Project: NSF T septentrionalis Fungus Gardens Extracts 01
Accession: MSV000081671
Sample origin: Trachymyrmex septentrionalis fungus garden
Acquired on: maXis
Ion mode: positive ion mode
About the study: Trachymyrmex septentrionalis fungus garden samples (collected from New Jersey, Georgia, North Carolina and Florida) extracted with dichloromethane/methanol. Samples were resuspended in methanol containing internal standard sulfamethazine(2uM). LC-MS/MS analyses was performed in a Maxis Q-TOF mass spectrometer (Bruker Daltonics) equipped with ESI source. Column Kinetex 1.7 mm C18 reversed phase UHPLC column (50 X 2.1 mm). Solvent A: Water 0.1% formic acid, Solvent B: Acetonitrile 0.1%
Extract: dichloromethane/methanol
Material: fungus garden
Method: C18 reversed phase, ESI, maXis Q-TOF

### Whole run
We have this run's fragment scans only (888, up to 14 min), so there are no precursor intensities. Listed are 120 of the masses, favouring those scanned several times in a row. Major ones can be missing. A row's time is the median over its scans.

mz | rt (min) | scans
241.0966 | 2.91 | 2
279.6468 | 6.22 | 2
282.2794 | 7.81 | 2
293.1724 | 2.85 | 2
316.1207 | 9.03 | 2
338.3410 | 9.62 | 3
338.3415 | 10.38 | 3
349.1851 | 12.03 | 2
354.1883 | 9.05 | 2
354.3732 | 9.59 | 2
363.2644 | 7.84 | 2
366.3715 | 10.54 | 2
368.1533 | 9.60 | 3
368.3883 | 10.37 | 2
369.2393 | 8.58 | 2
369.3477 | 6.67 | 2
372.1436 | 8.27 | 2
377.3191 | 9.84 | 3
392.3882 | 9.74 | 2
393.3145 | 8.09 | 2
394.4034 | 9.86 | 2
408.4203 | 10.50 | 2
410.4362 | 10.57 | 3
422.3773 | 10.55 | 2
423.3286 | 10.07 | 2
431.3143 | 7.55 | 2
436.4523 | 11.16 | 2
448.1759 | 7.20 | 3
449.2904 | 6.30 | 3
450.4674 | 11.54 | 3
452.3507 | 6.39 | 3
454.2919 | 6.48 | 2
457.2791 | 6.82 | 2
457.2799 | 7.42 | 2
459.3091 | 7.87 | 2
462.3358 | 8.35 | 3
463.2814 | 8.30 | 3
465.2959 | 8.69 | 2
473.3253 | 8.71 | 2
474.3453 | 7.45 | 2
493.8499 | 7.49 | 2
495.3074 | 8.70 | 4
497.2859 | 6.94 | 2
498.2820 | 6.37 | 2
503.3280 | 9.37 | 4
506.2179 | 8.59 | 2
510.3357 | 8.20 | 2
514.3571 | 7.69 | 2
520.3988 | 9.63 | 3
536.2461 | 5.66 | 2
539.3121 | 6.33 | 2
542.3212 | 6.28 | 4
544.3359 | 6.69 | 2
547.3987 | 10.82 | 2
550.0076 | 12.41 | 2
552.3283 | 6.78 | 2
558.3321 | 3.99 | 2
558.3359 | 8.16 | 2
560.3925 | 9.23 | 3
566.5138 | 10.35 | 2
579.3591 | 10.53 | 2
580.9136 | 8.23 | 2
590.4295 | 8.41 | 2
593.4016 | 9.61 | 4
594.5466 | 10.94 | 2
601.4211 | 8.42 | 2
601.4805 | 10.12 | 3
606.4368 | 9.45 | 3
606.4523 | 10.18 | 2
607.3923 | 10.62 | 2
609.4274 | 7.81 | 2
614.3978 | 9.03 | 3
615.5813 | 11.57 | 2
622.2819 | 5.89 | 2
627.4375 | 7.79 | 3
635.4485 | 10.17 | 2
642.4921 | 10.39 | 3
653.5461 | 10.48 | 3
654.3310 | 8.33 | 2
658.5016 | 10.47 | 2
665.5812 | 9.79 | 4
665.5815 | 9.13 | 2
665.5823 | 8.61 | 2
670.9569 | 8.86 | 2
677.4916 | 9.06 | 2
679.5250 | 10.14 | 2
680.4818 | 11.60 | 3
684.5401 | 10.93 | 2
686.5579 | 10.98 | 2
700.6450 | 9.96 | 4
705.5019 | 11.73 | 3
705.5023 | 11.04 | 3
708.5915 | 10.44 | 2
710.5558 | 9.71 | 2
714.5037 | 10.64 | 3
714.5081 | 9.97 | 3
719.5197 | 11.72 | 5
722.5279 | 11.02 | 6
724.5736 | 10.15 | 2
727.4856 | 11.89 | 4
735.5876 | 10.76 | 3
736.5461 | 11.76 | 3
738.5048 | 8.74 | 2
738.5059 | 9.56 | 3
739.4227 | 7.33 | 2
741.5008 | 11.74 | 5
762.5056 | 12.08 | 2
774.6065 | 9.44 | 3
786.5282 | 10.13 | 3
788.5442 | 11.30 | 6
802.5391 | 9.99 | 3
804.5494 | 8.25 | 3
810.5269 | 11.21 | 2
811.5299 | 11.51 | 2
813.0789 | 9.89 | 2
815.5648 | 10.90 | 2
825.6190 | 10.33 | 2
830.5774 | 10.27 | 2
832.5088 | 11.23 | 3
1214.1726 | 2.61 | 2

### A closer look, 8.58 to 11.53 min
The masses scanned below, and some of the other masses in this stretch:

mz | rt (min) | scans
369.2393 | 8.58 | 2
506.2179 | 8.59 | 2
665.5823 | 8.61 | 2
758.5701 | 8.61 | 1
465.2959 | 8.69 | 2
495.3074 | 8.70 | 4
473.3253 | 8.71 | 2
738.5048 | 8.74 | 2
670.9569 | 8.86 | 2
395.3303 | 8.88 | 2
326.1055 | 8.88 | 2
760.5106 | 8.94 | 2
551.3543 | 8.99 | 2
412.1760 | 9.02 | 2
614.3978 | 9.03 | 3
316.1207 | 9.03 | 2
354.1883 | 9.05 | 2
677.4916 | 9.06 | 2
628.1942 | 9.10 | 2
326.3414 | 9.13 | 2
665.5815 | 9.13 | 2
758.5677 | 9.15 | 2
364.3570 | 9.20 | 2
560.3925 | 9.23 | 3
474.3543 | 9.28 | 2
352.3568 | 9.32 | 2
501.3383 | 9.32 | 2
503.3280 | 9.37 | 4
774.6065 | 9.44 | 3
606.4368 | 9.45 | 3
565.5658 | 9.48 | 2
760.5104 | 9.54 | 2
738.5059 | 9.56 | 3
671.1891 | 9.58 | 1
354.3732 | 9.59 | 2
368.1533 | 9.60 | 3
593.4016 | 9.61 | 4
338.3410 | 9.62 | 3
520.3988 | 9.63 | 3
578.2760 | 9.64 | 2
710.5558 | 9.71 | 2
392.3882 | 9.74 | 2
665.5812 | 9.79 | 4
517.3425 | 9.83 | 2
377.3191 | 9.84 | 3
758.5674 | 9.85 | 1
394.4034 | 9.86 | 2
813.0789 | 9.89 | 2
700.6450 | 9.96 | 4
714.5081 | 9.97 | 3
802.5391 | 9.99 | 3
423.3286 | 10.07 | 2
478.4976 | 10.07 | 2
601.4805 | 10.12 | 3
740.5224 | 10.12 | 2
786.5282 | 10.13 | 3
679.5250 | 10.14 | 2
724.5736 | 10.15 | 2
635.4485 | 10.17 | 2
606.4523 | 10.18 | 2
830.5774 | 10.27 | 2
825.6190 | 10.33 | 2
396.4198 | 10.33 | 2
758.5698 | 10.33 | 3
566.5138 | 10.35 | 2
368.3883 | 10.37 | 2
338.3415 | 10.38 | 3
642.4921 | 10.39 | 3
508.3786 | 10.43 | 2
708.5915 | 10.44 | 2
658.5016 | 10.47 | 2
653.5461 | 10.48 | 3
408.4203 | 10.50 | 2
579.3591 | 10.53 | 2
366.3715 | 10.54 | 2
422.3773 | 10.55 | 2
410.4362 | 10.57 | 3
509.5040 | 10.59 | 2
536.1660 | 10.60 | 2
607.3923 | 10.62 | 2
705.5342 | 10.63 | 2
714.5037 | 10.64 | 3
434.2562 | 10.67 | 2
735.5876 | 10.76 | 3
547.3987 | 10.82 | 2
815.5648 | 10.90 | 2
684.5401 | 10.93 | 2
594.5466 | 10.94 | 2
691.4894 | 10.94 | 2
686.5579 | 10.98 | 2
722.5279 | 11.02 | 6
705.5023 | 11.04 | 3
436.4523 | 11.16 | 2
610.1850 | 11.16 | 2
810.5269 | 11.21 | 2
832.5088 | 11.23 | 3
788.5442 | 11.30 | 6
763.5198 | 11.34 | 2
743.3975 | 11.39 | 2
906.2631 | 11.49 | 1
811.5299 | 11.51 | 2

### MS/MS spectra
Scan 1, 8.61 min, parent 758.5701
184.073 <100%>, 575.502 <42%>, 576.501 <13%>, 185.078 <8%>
PC 34:2, C42H80NO8P, [M+H]+; phosphatidylcholine by its class-specific fragments.
Peaks: 184.073 C5H15NO4P+; 575.502 C37H67O4+

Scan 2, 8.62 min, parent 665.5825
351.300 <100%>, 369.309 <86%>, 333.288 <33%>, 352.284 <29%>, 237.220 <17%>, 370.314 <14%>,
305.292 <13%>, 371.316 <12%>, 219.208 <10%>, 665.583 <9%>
The ion is C40H77N2O5+.
Structure candidates for C40H76N2O5 [M+H]+, most likely first: CCCCCCCCCCCCCC(CC(=O)NC(CCCN)C(=O)O)OC(=O)CCCCCCCCCC1CC1CCCCCC 0.15; CCCCCCCCCC=CCCCCCCCC(=O)OC(CCCCCCCC)CCCCCCC(=O)NC(CCCN)C(=O)O 0.09; something else 0.76
Peaks: 351.300 C21H39N2O2+; 352.284 C21H38NO3+; 369.309 C21H41N2O3+; 665.583 precursor

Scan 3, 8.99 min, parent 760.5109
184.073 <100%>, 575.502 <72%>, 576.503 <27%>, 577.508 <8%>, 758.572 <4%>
Lipid: PS 34:2 (C40H74NO10P, [M+H]+).
Peaks: 575.502 C37H67O4+

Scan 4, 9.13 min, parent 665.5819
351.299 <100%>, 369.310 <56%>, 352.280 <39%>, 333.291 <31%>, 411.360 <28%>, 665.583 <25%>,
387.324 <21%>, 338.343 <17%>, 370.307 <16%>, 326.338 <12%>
The ion is C40H77N2O5+.
Structure candidates for C40H76N2O5 [M+H]+, most likely first: CCCCCCCCCCCCCC(CC(=O)NC(CCCN)C(=O)O)OC(=O)CCCCCCCCCC1CC1CCCCCC 0.11; CCCCCCCCCC=CCCCCCCCC(=O)OC(CCCCCCCC)CCCCCCC(=O)NC(CCCN)C(=O)O 0.05; something else 0.84
Peaks: 338.343 C22H44NO+; 351.299 C21H39N2O2+; 369.310 C21H41N2O3+; 665.583 precursor

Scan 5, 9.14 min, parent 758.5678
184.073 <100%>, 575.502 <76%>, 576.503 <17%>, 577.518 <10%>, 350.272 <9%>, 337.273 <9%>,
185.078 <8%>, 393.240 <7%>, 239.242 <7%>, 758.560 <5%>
Fragments are those of a phosphatidylcholine. Mass fits PC 34:2, C42H80NO8P, as [M+H]+.
Peaks: 184.073 C5H15NO4P+; 337.273 C21H37O3+; 393.240 C19H38O6P+; 575.502 C37H67O4+; 577.518 C37H69O4+; 758.560 precursor

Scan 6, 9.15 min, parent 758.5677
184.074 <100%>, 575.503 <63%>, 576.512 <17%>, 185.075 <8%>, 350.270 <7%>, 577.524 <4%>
[M+H]+ of PC 34:2, C42H80NO8P (rule-based lipid annotation).
Peaks: 184.074 C5H15NO4P+; 350.270 C21H36NO3+; 575.503 C37H67O4+

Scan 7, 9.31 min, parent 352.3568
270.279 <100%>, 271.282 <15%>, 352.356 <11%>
Likely formula C23H45NO ([M+H]+, ion C23H46NO+).
Structure candidates for C23H45NO [M+H]+, most likely first: N-cyclohexylheptadecanamide, CCCCCCCCCCCCCCCCC(=O)NC1CCCCC1 0.25; CCCCCCCCCCCCCCCC(=O)N(C)C1CCCCC1 (in silico) 0.04; something else 0.71
Peaks: 270.279 C17H36NO+; 352.356 precursor

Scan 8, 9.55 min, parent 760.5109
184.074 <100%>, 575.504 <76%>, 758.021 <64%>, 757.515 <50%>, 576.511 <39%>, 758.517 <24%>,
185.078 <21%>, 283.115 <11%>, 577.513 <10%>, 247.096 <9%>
[M+H]+ of PS 34:2, C40H74NO10P (rule-based lipid annotation).
Peaks: 247.096 C14H15O4+; 575.504 C37H67O4+; 576.511 C33H71NO4P+

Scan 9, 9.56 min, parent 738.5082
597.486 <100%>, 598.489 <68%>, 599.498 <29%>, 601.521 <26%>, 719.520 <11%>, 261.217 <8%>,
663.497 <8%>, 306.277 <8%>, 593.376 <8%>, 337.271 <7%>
[M+H]+ of PE 36:5, C41H72NO8P (rule-based lipid annotation).
Peaks: 601.521 C39H69O4+

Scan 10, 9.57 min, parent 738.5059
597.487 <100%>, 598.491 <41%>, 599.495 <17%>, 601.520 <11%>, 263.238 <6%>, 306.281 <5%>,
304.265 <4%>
PE 36:5, C41H72NO8P, [M+H]+; phosphatidylethanolamine by its class-specific fragments.
Peaks: 263.238 C18H31O+; 597.487 C39H65O4+; 601.520 C39H69O4+

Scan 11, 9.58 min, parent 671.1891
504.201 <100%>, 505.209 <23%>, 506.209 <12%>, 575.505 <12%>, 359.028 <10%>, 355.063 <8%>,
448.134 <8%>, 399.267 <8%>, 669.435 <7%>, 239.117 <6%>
Formula candidates: C32H35N2O12S+, score 0.11. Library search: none.

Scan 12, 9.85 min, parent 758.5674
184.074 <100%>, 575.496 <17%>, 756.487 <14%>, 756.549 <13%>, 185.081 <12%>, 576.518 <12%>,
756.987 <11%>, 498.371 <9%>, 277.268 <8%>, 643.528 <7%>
phosphatidylcholine; PC 34:2; C42H80NO8P; [M+H]+.
Peaks: 184.074 C5H15NO4P+; 185.081 C9H13O4+; 498.371 C28H53NO4P+; 643.528 C41H71O5+

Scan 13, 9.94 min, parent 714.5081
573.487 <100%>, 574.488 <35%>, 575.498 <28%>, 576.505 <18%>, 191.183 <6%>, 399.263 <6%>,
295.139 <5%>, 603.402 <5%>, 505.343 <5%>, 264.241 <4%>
Fragments are those of a phosphatidylethanolamine. Mass fits PE 34:3, C39H72NO8P, as [M+H]+.
Peaks: 573.487 C37H65O4+; 603.402 C32H60O8P+

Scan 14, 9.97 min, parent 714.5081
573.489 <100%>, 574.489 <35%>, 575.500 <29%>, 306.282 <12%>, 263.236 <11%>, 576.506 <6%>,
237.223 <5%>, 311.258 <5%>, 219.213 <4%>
PE 34:3, C39H72NO8P, [M+H]+; phosphatidylethanolamine by its class-specific fragments. Only the total of carbons and double bonds is known.
Peaks: 263.236 C18H31O+; 311.258 C19H35O3+; 573.489 C37H65O4+

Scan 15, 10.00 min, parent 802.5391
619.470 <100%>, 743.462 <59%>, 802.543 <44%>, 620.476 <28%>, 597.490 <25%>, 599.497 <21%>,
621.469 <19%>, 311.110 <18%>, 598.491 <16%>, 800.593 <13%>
A weak lead: PC 38:7;O, C46H78NO9P, [M+H-H2O]+.
Peaks: 621.469 C44H61O2+; 743.462 C43H68O8P+; 802.543 precursor

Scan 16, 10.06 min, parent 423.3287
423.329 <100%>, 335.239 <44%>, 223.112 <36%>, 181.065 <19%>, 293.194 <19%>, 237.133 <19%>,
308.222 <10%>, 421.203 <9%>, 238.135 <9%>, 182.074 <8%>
Formula candidates: C26H47O2S+, score 0.61. If right, neutral C26H46O2S, [M+H]+. Assuming C26H47O2S+: peaks explained: 335.239 C21H35OS+, 293.194 C18H29OS+. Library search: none.

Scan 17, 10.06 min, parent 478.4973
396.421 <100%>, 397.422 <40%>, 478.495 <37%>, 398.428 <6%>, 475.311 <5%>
Best ion formula, uncertain: C32H64NO+. A better scan would help confirm this.
Peaks: 396.421 C26H54NO+; 478.495 precursor

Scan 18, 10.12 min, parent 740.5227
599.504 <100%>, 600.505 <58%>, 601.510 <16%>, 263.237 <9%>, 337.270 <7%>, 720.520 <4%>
Lipid: PE 36:4 (C41H74NO8P, [M+H]+).
Peaks: 263.237 C18H31O+; 599.504 C39H67O4+

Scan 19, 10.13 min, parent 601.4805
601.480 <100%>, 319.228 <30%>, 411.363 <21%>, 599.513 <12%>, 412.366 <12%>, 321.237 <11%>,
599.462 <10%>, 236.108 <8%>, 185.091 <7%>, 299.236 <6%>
Best ion formula, uncertain: C36H66NaO5+. Another ion of the same compound would help confirm this.

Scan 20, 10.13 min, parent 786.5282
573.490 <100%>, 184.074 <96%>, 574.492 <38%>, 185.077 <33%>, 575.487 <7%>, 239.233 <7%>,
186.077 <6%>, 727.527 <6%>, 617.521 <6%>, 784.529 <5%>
Probably PS 36:3, C42H76NO10P, as [M+H]+.
Peaks: 184.074 C5H15NO4P+; 575.487 C33H67O7+; 727.527 C41H76O8P+

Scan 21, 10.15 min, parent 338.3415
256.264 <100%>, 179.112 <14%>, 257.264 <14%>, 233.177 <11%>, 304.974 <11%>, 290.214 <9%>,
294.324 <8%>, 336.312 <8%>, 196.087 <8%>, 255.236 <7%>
Best ion formula, uncertain: C22H44NO+.
Structure candidates for C22H43NO [M+H]+, most likely first: N-cyclohexylhexadecanamide, CCCCCCCCCCCCCCCC(=O)NC1CCCCC1 0.12; something else 0.88
Peaks: 256.264 C16H34NO+

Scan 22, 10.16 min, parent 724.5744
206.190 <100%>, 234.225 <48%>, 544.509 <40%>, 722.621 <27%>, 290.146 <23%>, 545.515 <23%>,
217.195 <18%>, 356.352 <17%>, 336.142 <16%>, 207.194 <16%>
Probably HexCer 36:3;O2, C42H77NO8, as [M+H]+. A better scan would help confirm this.
Peaks: 206.190 C14H24N+; 217.195 C16H25+; 356.352 C22H46NO2+; 544.509 C36H66NO2+; 545.515 C33H69O5+

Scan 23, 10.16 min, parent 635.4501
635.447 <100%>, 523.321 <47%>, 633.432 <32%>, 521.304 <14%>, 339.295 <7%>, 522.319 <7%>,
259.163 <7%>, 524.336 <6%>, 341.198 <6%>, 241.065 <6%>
Best ion formula, uncertain: C35H64NaO8+. Another ion of the same compound would help confirm this.

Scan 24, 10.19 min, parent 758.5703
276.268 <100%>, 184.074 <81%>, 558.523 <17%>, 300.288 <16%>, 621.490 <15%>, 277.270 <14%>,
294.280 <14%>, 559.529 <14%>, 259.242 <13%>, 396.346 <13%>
Lipid: PC 34:2 (C42H80NO8P, [M+H]+).
Peaks: 184.074 C5H15NO4P+; 259.242 C19H31+; 276.268 C19H34N+; 294.280 C19H36NO+; 300.288 C18H38NO2+; 396.346 C24H46NO3+; 558.523 C37H68NO2+; 559.529 C34H71O5+; 621.490 C41H65O4+

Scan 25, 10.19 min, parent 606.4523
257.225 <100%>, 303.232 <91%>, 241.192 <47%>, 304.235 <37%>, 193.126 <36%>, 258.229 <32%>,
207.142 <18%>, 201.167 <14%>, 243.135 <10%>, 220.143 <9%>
Best ion formula, uncertain: C39H60NO4+. A better scan would help confirm this.

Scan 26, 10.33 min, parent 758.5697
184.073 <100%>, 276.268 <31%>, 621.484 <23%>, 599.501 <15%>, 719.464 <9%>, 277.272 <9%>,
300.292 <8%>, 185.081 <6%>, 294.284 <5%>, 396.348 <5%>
Lipid: PC 34:2 (C42H80NO8P, [M+H]+).
Peaks: 184.073 C5H15NO4P+; 185.081 C9H13O4+; 276.268 C19H34N+; 396.348 C24H46NO3+; 599.501 C39H67O4+

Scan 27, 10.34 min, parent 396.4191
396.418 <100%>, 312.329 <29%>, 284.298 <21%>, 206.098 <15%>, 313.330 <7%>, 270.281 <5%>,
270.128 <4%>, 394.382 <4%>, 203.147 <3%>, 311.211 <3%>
Best ion formula, uncertain: C26H54NO+. A better scan would help confirm this.

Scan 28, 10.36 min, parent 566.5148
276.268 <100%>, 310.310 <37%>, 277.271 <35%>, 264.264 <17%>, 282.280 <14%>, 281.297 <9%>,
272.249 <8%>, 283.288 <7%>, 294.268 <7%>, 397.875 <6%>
Best ion formula, uncertain: C35H68NO4+.
Peaks: 276.268 C19H34N+; 310.310 C20H40NO+

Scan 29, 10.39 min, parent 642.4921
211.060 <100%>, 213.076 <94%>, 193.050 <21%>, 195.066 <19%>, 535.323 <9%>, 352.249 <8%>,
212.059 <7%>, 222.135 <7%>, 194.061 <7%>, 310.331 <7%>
Likely formula C36H64O8 ([M+NH4]+, ion C36H68NO8+). Another ion of the same compound would help confirm this.
Peaks: 193.050 C10H9O4+; 194.061 C13H8NO+; 195.066 C10H11O4+; 211.060 C10H11O5+; 213.076 C10H13O5+; 352.249 C20H34NO4+

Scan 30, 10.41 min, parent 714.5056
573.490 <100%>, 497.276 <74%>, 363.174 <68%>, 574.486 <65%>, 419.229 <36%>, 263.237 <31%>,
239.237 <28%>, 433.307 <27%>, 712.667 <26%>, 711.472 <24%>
The ion is C39H73NO8P+.

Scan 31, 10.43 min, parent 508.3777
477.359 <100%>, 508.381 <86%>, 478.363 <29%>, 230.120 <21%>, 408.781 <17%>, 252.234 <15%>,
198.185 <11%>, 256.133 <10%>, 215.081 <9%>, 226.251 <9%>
Best ion formula, uncertain: C33H50NO3+. Another ion of the same compound would help confirm this.
Peaks: 198.185 C12H24NO+; 256.133 C16H18NO2+; 477.359 C32H47NO2+•; 508.381 precursor

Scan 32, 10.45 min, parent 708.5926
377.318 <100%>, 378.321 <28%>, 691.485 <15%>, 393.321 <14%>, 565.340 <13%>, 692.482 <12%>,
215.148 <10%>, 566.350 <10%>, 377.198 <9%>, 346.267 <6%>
Best ion formula, uncertain: C46H78NO4+. A better scan would help confirm this.
Peaks: 377.318 C28H41+

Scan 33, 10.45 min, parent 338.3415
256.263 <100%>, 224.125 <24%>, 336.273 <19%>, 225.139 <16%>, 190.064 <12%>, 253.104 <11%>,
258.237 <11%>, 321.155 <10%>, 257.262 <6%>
The ion is C22H44NO+. A better scan would help confirm this.

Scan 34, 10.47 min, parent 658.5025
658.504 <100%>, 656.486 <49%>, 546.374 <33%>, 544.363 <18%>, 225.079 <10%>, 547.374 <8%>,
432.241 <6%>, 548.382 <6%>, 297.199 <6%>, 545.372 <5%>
Best ion formula, uncertain: C38H69NNaO6+. Another ion of the same compound would help confirm this.

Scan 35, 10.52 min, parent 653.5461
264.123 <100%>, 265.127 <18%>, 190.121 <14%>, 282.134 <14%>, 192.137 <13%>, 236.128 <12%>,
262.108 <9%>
Best ion formula, uncertain: C38H73N2O6+. Another ion of the same compound would help confirm this.
Peaks: 190.121 C12H16NO+; 236.128 C13H18NO3+; 262.108 C14H16NO4+; 264.123 C14H18NO4+; 282.134 C14H20NO5+

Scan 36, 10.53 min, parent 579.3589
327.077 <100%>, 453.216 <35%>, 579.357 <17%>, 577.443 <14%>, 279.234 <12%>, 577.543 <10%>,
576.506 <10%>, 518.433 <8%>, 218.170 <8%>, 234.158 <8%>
Best ion formula, uncertain: C36H52O4P+.
Structure candidates for C36H51O4P [M+H]+, most likely first: bis(2-nonylphenyl) phenyl phosphate, CCCCCCCCCc1ccccc1OP(=O)(Oc1ccccc1)Oc1ccccc1CCCCCCCCC 0.19; bis(4-nonylphenyl) phenyl phosphate, CCCCCCCCCc1ccc(OP(=O)(Oc2ccccc2)Oc2ccc(CCCCCCCCC)cc2)cc1 0.09; tris[2-(2-methylpentan-2-yl)phenyl] phosphate, CCCC(C)(C)c1ccccc1OP(=O)(Oc1ccccc1C(C)(C)CCC)Oc1ccccc1C(C)(C)CCC 0.03; something else 0.69
Peaks: 327.077 C18H16O4P+; 453.216 C27H34O4P+; 579.357 precursor

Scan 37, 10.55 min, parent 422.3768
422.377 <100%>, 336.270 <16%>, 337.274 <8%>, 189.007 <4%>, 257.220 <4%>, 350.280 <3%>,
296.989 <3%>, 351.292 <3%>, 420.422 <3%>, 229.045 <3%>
Best ion formula, uncertain: C30H48N+. A better scan would help confirm this.

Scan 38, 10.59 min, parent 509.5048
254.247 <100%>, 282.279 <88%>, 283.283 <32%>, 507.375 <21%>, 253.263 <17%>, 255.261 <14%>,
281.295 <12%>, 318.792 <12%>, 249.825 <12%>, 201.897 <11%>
Best ion formula, uncertain: C32H65N2O2+. A better scan would help confirm this.
Structure candidates for C32H64N2O2 [M+H]+, most likely first: N-[2-(tetradecanoylamino)ethyl]hexadecanamide, CCCCCCCCCCCCCCCC(=O)NCCNC(=O)CCCCCCCCCCCCC 0.07; N-[4-(tetradecanoylamino)butyl]tetradecanamide, CCCCCCCCCCCCCC(=O)NCCCCNC(=O)CCCCCCCCCCCCC 0.03; something else 0.90
Peaks: 253.263 C16H33N2+; 254.247 C16H32NO+; 281.295 C18H37N2+; 282.279 C18H36NO+

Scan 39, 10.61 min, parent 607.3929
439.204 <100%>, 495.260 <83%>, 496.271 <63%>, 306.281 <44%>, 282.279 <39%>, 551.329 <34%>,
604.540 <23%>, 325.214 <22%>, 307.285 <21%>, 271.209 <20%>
Best ion formula, uncertain: C38H56O4P+. A better scan would help confirm this. Some main peaks are unassigned, so the spectrum may be mixed.

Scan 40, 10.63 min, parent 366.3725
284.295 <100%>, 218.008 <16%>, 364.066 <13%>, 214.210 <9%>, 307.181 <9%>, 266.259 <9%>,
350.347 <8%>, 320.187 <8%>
Best ion formula, uncertain: C24H48NO+.
Peaks: 284.295 C18H38NO+

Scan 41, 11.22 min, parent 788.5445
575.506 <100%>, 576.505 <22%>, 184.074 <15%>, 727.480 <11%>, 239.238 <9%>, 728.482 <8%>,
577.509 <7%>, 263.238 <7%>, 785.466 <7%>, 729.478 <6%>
Probably PS 36:2, C42H78NO10P, as [M+H]+.
Peaks: 184.074 C5H15NO4P+; 263.238 C18H31O+; 575.506 C40H65NO+•; 727.480 C39H70NO9P+•; 728.482 C39H71NO9P+

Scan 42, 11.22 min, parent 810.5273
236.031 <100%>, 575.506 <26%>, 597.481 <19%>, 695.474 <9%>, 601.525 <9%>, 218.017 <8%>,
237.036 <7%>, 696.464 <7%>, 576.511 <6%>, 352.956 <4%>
Comes out with scan 41, and the two masses fit one molecule, C42H78NO10P, as [M+H]+ there and [M+Na]+ here. The ion is then C42H78NNaO10P+.
Peaks: 575.506 C40H65NO+•

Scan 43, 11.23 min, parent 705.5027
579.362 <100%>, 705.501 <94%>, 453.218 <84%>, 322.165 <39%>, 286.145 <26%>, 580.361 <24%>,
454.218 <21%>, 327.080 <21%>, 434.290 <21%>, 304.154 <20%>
Best ion formula, uncertain: C45H70O4P+. A better scan would help confirm this.

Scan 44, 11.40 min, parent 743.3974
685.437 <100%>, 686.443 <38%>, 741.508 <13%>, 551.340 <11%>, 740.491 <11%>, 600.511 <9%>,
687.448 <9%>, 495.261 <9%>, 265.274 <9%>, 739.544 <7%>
Best ion formula, uncertain: C39H60NaO12+. Some main peaks are unassigned, so the spectrum may be mixed.

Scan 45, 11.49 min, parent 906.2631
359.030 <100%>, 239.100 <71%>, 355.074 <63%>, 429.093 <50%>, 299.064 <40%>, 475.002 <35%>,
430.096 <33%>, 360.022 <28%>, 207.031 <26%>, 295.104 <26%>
Reads as siloxane background ion. A better scan would help confirm this.

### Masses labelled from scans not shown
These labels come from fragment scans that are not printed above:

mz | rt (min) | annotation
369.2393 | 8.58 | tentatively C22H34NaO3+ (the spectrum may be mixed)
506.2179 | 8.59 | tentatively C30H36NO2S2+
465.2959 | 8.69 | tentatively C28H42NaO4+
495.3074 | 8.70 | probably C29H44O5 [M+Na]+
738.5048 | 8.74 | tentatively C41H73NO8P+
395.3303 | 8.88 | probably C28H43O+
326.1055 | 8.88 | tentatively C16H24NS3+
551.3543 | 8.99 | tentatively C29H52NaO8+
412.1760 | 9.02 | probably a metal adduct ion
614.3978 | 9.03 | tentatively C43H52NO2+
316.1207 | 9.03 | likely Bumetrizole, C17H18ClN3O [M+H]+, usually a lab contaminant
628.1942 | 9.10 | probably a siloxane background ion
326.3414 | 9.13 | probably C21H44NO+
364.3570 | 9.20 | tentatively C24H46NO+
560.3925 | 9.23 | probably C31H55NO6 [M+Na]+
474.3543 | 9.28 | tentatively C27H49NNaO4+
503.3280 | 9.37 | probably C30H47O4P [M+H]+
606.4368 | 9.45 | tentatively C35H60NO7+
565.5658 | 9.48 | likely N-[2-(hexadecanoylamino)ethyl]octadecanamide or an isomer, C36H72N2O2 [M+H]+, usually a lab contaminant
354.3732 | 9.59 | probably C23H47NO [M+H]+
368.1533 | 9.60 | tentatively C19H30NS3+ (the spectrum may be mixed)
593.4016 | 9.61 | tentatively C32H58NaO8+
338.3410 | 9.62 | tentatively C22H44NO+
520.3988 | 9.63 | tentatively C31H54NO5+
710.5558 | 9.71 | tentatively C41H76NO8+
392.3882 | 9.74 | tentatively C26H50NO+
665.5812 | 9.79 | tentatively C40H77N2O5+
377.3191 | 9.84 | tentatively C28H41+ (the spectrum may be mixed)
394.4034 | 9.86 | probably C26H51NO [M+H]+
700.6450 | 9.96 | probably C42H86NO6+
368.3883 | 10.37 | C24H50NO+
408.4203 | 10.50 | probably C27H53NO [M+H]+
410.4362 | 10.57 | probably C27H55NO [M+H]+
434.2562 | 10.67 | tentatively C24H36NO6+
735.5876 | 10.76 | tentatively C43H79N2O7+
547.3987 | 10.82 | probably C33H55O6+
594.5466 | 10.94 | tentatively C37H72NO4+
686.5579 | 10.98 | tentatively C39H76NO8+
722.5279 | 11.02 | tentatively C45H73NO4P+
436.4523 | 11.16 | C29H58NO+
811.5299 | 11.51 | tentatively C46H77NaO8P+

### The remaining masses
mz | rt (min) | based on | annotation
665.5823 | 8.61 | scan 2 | C40H77N2O5+
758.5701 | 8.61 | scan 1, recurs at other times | PC 34:2, C42H80NO8P [M+H]+ (perhaps background, or a peak's tail)
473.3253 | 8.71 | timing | probably [M+H]+ of the molecule that gives 495.3074 (C29H44O5)
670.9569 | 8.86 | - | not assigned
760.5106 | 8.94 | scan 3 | PS 34:2, C40H74NO10P [M+H]+
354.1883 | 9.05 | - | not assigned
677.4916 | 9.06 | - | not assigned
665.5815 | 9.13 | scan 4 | C40H77N2O5+
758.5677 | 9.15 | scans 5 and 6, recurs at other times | PC 34:2, C42H80NO8P [M+H]+ (perhaps background, or a peak's tail)
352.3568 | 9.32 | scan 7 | probably C23H45NO [M+H]+
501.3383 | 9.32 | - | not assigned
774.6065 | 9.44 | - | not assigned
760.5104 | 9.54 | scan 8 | PS 34:2, C40H74NO10P [M+H]+
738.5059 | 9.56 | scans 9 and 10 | PE 36:5, C41H72NO8P [M+H]+
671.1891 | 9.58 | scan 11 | not assigned
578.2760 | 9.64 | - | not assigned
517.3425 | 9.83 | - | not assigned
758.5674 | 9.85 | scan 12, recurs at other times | PC 34:2, C42H80NO8P [M+H]+ (perhaps background, or a peak's tail)
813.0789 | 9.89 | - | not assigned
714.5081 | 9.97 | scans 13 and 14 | PE 34:3, C39H72NO8P [M+H]+
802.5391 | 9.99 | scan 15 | tentatively PC 38:7;O, C46H78NO9P [M+H-H2O]+
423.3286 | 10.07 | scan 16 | not assigned
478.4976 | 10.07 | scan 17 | tentatively C32H64NO+
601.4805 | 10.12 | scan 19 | tentatively C36H66NaO5+
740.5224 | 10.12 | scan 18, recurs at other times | PE 36:4, C41H74NO8P [M+H]+ (perhaps background, or a peak's tail)
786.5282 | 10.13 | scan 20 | likely PS 36:3, C42H76NO10P [M+H]+
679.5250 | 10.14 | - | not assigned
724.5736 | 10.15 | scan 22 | likely HexCer 36:3;O2, C42H77NO8 [M+H]+
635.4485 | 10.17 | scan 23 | tentatively C35H64NaO8+
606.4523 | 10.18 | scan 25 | tentatively C39H60NO4+
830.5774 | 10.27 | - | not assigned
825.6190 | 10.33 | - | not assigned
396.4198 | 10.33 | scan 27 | tentatively C26H54NO+
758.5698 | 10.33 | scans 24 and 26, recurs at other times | PC 34:2, C42H80NO8P [M+H]+ (perhaps background, or a peak's tail)
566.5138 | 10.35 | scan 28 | tentatively C35H68NO4+
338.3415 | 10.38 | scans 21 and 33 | tentatively C22H44NO+
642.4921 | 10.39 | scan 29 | probably C36H64O8 [M+NH4]+
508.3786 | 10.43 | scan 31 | tentatively C33H50NO3+
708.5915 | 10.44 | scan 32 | tentatively C46H78NO4+
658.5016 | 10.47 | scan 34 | tentatively C38H69NNaO6+
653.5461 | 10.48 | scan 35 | tentatively C38H73N2O6+
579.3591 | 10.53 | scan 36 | tentatively C36H52O4P+
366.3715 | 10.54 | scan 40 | tentatively C24H48NO+
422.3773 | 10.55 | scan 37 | tentatively C30H48N+
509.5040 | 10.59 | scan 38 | tentatively C32H65N2O2+
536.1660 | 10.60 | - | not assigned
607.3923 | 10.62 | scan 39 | tentatively C38H56O4P+ (the spectrum may be mixed)
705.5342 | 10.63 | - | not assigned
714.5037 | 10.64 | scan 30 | probably C39H73NO8P+
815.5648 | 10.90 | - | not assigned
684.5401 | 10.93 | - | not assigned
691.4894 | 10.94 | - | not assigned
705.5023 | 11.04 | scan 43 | tentatively C45H70O4P+
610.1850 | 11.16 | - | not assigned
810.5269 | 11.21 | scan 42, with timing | probably [M+Na]+ of the molecule that gives 788.5442 (likely PS 36:2)
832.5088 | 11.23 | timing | probably [M+2Na-H]+ of the molecule that gives 788.5442 (likely PS 36:2)
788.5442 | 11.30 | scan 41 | likely PS 36:2, C42H78NO10P [M+H]+
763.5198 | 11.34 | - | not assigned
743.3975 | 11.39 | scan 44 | tentatively C39H60NaO12+ (the spectrum may be mixed)
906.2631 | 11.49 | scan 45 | probably a siloxane background ion

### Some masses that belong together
- At 8.70 min, 2 masses probably come from one molecule, C29H44O5: 495.3074 [M+Na]+ and 473.3253 [M+H]+.
- At 11.30 min, 3 masses probably come from one molecule, likely PS 36:2 (C42H78NO10P): 788.5442 [M+H]+, 810.5269 [M+Na]+ and 832.5088 [M+2Na-H]+.